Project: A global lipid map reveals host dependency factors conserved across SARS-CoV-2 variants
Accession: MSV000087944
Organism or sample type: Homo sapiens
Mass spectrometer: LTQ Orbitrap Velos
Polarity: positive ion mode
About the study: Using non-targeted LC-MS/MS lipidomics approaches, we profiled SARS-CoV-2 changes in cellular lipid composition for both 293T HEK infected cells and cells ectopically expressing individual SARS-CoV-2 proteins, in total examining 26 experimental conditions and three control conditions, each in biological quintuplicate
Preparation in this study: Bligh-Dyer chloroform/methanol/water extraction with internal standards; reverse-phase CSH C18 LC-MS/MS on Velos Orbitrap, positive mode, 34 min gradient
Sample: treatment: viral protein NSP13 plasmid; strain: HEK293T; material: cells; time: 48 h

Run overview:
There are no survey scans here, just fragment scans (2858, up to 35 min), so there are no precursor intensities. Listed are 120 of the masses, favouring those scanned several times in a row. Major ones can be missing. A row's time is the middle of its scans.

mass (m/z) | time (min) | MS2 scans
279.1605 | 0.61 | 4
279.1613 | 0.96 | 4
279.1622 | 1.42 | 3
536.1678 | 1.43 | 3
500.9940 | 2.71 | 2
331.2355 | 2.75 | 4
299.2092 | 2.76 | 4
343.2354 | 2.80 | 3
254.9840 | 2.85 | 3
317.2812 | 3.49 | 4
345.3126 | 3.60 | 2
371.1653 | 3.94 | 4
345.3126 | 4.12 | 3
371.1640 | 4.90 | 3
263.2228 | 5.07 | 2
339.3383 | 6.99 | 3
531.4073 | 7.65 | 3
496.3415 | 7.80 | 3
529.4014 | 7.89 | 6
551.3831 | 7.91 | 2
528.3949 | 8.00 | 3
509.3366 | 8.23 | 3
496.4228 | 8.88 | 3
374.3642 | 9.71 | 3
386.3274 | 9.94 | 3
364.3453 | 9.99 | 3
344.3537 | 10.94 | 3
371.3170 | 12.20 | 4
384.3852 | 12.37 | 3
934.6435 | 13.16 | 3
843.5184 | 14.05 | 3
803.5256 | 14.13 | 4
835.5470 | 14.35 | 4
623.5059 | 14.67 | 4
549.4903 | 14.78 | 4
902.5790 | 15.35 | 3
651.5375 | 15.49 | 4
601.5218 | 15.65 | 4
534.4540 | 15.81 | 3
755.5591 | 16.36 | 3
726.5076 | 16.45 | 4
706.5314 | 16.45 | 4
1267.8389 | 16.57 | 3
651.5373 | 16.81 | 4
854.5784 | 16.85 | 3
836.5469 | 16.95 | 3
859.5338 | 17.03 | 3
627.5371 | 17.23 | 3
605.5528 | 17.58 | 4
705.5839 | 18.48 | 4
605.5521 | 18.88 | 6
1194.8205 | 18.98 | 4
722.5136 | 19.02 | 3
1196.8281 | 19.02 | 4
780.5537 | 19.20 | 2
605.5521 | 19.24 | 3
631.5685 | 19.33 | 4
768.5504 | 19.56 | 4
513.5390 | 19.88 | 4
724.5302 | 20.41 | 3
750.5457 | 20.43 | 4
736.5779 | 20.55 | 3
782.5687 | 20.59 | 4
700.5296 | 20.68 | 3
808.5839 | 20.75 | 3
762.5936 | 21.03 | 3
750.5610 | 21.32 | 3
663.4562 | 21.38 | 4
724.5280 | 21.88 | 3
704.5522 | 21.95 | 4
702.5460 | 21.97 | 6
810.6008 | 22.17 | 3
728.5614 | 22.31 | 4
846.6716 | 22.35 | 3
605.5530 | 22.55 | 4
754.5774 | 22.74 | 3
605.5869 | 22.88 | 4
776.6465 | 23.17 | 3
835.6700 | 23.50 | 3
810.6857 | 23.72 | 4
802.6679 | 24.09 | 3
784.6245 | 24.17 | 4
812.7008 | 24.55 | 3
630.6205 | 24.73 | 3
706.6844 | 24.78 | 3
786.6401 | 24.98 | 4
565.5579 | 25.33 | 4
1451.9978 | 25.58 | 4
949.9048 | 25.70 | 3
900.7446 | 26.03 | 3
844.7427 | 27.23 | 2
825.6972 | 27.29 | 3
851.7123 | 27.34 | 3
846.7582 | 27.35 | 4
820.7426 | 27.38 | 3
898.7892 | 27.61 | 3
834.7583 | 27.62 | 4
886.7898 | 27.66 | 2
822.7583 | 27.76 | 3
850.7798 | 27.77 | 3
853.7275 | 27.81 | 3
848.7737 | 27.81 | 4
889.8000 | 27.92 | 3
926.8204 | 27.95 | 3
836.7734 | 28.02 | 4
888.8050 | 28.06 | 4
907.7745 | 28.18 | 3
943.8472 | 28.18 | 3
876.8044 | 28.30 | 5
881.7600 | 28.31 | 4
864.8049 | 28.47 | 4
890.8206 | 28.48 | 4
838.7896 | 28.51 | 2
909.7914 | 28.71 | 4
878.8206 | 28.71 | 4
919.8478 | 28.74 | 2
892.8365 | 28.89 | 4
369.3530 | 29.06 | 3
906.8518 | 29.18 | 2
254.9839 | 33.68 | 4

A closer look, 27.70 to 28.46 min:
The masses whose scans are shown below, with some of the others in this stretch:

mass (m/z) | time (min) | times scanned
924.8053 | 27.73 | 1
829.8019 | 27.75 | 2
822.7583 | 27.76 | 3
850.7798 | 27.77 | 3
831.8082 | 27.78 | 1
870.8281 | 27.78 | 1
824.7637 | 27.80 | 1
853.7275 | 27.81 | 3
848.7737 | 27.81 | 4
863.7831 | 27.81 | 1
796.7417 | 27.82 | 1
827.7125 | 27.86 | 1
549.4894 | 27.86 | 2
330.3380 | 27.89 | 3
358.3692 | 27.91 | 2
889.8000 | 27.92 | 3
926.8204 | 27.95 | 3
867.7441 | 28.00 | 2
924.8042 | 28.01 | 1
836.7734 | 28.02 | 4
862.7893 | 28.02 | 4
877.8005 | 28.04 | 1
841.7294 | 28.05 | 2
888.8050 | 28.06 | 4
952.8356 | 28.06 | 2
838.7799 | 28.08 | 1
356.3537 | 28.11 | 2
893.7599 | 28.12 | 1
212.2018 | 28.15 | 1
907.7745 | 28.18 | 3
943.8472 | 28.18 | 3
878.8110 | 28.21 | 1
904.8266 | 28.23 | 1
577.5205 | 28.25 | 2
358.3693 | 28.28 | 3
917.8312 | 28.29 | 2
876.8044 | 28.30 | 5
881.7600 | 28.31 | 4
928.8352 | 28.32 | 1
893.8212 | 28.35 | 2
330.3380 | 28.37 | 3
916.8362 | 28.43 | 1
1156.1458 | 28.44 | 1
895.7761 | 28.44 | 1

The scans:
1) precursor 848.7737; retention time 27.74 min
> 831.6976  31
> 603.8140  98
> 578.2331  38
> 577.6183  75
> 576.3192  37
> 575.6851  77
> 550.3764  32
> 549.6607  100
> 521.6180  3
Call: Tentative composition C53H102NO6+. Some main peaks are unassigned, so the spectrum may be mixed.

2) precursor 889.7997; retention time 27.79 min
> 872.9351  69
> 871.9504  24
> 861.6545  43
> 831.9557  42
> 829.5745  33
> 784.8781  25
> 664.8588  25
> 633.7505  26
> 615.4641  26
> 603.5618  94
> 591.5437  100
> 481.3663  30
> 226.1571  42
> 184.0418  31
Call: The ion is C55H105N2O6+. Another ion of the same compound would help confirm this.

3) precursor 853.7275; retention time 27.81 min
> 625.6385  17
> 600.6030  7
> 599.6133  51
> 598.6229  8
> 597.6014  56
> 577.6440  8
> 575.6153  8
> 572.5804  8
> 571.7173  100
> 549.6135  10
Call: The ion is C53H98NaO6+. A better scan would help confirm this.

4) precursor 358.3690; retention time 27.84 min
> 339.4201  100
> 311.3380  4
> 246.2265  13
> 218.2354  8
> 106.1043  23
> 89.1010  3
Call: Tentative composition C22H48NO2+.

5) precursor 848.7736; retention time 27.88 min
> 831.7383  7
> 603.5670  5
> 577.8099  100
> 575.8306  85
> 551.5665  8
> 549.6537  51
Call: The ion is C53H102NO6+. A better scan would help confirm this. Some main peaks are unassigned, so the spectrum may be mixed.

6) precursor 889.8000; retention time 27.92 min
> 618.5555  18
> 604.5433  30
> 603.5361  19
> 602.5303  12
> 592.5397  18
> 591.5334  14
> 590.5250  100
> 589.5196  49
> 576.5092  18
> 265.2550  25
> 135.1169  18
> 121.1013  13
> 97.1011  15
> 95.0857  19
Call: Tentative composition C55H105N2O6+. Another ion of the same compound would help confirm this. Confidence 0.75.
Annotated peaks:
  m/z 604.5433 C39H72O4+•
  m/z 603.5361 C39H71O4+
  m/z 602.5303 C39H70O4+•
  m/z 591.5334 C33H71N2O6+
  m/z 135.1169 C10H15+
  m/z 121.1013 C9H13+
  m/z 97.1011 C7H13+
  m/z 95.0857 C7H11+

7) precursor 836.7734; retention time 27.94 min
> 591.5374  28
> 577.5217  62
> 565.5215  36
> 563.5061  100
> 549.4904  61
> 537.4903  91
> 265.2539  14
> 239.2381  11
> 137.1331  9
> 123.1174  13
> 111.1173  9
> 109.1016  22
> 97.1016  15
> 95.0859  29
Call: [M+NH4]+ of TG 49:1, C52H98O6 (rule-based lipid annotation).
Annotated peaks:
  m/z 591.5374 C38H71O4+
  m/z 577.5217 C37H69O4+
  m/z 565.5215 C36H69O4+
  m/z 563.5061 C36H67O4+
  m/z 549.4904 C35H65O4+
  m/z 537.4903 C34H65O4+
  m/z 265.2539 C18H33O+
  m/z 239.2381 C16H31O+
  m/z 137.1331 C10H17+
  m/z 123.1174 C9H15+
  m/z 111.1173 C8H15+
  m/z 109.1016 C8H13+
  m/z 97.1016 C7H13+
  m/z 95.0859 C7H11+

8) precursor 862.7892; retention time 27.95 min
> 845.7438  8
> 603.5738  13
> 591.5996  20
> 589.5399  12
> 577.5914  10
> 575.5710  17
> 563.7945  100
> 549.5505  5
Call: The ion is C54H104NO6+. A better scan would help confirm this. Some main peaks are unassigned, so the spectrum may be mixed.

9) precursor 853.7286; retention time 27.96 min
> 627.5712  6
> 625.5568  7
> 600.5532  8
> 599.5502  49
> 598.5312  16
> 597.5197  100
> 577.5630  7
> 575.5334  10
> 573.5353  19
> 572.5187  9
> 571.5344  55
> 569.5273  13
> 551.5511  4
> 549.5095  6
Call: The ion is C53H98NaO6+. A better scan would help confirm this.

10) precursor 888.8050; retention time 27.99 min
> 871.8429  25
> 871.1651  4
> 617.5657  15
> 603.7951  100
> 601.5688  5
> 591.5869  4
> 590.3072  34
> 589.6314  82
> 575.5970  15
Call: Tentative composition C56H106NO6+.

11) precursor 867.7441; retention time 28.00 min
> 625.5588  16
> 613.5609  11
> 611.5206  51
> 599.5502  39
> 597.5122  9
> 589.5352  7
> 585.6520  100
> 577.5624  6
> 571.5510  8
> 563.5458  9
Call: The ion is C54H100NaO6+. A better scan would help confirm this.

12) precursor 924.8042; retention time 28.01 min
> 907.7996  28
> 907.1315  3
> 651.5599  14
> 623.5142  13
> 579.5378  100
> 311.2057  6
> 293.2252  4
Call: Tentative composition C59H106NO6+.
Annotated peaks:
  m/z 651.5599 C40H75O6+
  m/z 623.5142 C37H69NO6+•
  m/z 579.5378 C37H71O4+

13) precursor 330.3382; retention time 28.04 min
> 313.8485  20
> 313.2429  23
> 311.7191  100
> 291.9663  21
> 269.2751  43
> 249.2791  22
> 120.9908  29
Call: Tentative composition C20H44NO2+. Some main peaks are unassigned, so the spectrum may be mixed.

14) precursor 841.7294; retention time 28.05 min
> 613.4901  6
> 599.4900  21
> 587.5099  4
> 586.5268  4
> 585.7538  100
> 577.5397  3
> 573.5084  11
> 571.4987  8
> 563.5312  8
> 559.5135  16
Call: Appears at about the same time as scan 7, and together they fit one molecule, C52H98O6, as [M+NH4]+ there and [M+Na]+ here. That would make the ion C52H98NaO6+.

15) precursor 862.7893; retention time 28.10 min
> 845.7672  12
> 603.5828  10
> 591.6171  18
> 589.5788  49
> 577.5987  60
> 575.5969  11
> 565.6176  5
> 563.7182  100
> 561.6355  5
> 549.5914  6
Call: Tentative composition C54H104NO6+.

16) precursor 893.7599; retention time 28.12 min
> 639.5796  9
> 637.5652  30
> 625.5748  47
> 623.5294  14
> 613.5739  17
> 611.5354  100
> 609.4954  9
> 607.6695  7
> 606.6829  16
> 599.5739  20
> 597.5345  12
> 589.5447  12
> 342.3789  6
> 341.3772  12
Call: Tentative composition C56H102NaO6+. A better scan would help confirm this.

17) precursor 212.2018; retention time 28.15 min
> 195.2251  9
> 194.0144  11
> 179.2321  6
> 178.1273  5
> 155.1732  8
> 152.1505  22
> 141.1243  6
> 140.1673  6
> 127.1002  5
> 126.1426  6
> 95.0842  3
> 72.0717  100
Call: The ion is C13H26NO+. A better scan would help confirm this. Some main peaks are unassigned, so the spectrum may be mixed.

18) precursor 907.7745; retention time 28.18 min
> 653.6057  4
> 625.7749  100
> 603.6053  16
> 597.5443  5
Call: The ion is C57H104NaO6+. A better scan would help confirm this.

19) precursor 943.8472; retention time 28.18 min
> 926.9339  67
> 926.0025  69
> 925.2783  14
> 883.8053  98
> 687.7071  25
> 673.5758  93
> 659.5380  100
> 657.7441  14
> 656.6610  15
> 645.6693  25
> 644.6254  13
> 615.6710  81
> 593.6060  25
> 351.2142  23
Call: Tentative composition C59H111N2O6+. Another ion of the same compound would help confirm this. Confidence 0.85.
Annotated peaks:
  m/z 883.8053 C57H105NO5+•
  m/z 659.5380 C40H71N2O5+
  m/z 656.6610 C44H84N2O+•
  m/z 645.6693 C43H85N2O+
  m/z 644.6254 C42H80N2O2+•
  m/z 593.6060 C43H77+

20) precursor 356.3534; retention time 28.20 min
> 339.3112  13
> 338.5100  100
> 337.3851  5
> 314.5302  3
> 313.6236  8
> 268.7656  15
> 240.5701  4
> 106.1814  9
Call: The ion is C22H46NO2+. Some main peaks are unassigned, so the spectrum may be mixed.

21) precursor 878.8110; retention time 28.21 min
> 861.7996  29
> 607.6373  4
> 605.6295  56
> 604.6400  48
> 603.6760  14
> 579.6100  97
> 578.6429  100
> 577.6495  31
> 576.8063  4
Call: Tentative composition C55H106NO6+. What was isolated is the M+2 isotope of that ion.

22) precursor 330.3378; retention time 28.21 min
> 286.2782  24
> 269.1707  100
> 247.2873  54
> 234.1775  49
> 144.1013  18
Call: The ion is C20H44NO2+. Some main peaks are unassigned, so the spectrum may be mixed.

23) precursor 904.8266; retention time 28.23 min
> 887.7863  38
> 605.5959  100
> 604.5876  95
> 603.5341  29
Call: The ion is C57H108NO6+. What was isolated is the M+2 isotope of that ion.

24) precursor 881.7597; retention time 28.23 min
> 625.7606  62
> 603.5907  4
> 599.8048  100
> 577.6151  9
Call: The ion is C55H102NaO6+. A better scan would help confirm this.

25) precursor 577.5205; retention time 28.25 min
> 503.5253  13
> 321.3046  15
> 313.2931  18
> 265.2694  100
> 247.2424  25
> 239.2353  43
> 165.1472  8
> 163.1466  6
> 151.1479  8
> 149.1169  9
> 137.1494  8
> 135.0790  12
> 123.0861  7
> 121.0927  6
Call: The ion is C37H69O4+. A better scan would help confirm this. Some main peaks are unassigned, so the spectrum may be mixed.

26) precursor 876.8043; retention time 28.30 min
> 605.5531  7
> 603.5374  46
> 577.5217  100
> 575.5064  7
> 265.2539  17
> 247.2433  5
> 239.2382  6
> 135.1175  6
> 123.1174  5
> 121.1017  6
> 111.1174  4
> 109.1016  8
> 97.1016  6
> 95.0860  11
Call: triacylglycerol; TG 52:2; C55H102O6; [M+NH4]+. Only the total of carbons and double bonds is known.
Annotated peaks:
  m/z 605.5531 C39H73O4+
  m/z 603.5374 C39H71O4+
  m/z 577.5217 C37H69O4+
  m/z 575.5064 C37H67O4+
  m/z 265.2539 C18H33O+
  m/z 247.2433 C18H31+
  m/z 239.2382 C16H31O+
  m/z 135.1175 C10H15+
  m/z 123.1174 C9H15+
  m/z 121.1017 C9H13+
  m/z 111.1174 C8H15+
  m/z 109.1016 C8H13+
  m/z 97.1016 C7H13+
  m/z 95.0860 C7H11+

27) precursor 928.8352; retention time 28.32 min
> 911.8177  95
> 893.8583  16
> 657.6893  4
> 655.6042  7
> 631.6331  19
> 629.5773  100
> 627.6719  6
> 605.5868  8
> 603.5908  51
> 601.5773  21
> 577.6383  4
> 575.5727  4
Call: Tentative composition C59H110NO6+.

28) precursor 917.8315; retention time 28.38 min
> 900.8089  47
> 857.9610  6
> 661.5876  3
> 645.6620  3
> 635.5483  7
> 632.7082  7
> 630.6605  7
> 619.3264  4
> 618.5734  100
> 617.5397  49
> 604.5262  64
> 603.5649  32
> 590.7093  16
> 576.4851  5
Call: Tentative composition C57H109N2O6+. Another ion of the same compound would help confirm this.

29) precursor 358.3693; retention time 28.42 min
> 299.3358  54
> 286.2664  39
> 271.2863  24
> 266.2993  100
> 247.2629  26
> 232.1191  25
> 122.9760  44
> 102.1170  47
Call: The ion is C22H48NO2+.

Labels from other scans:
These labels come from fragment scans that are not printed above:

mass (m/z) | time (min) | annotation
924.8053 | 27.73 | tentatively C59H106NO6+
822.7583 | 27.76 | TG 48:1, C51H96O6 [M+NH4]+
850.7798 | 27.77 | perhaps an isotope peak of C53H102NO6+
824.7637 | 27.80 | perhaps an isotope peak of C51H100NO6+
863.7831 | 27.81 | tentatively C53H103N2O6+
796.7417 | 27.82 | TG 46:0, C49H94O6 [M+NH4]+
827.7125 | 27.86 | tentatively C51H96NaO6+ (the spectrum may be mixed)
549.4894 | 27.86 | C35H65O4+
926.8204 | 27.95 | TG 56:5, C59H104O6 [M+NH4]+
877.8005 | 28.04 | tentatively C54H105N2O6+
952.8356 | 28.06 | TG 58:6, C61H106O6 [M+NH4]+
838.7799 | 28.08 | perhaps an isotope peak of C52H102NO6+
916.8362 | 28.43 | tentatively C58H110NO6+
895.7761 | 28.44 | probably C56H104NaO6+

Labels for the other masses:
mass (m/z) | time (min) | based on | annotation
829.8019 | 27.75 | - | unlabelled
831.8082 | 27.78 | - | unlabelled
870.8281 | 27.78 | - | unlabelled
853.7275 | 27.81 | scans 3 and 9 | probably C53H98NaO6+
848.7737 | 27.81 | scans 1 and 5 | tentatively C53H102NO6+ (the spectrum may be mixed)
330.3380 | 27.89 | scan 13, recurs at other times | tentatively C20H44NO2+ (the spectrum may be mixed) (perhaps background, or a peak's tail)
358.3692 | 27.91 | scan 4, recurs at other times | tentatively C22H48NO2+ (perhaps background, or a peak's tail)
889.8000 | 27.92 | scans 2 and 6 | probably C55H105N2O6+
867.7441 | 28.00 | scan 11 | probably C54H100NaO6+
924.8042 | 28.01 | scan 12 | tentatively C59H106NO6+
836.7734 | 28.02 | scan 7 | TG 49:1, C52H98O6 [M+NH4]+
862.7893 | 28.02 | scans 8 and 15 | probably C54H104NO6+ (the spectrum may be mixed)
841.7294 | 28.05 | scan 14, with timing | probably [M+Na]+ of the molecule that gives 836.7734 (TG 49:1)
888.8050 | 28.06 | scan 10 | tentatively C56H106NO6+
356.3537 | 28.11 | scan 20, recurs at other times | probably C22H46NO2+ (the spectrum may be mixed) (perhaps background, or a peak's tail)
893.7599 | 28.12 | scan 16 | tentatively C56H102NaO6+
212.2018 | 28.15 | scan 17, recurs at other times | probably C13H26NO+ (the spectrum may be mixed) (perhaps background, or a peak's tail)
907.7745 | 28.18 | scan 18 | probably C57H104NaO6+
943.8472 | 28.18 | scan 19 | tentatively C59H111N2O6+
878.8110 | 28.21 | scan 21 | perhaps an isotope peak of C55H106NO6+
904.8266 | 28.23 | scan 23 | perhaps an isotope peak of C57H108NO6+
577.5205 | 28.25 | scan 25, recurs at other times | probably C37H69O4+ (the spectrum may be mixed) (perhaps background, or a peak's tail)
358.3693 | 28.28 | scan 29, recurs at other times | probably C22H48NO2+ (perhaps background, or a peak's tail)
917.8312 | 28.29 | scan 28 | tentatively C57H109N2O6+
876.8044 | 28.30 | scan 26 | TG 52:2, C55H102O6 [M+NH4]+
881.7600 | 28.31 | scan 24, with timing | probably [M+Na]+ of the molecule that gives 876.8044 (TG 52:2)
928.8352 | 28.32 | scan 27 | tentatively C59H110NO6+
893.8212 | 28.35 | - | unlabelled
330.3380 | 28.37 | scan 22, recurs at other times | probably C20H44NO2+ (the spectrum may be mixed) (perhaps background, or a peak's tail)
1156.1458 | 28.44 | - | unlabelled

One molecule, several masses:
- At 28.02 min, 2 masses probably come from one molecule, TG 49:1 (C52H98O6): 836.7734 [M+NH4]+ and 841.7294 [M+Na]+.
- At 28.30 min, 2 masses probably come from one molecule, TG 52:2 (C55H102O6): 876.8044 [M+NH4]+ and 881.7600 [M+Na]+.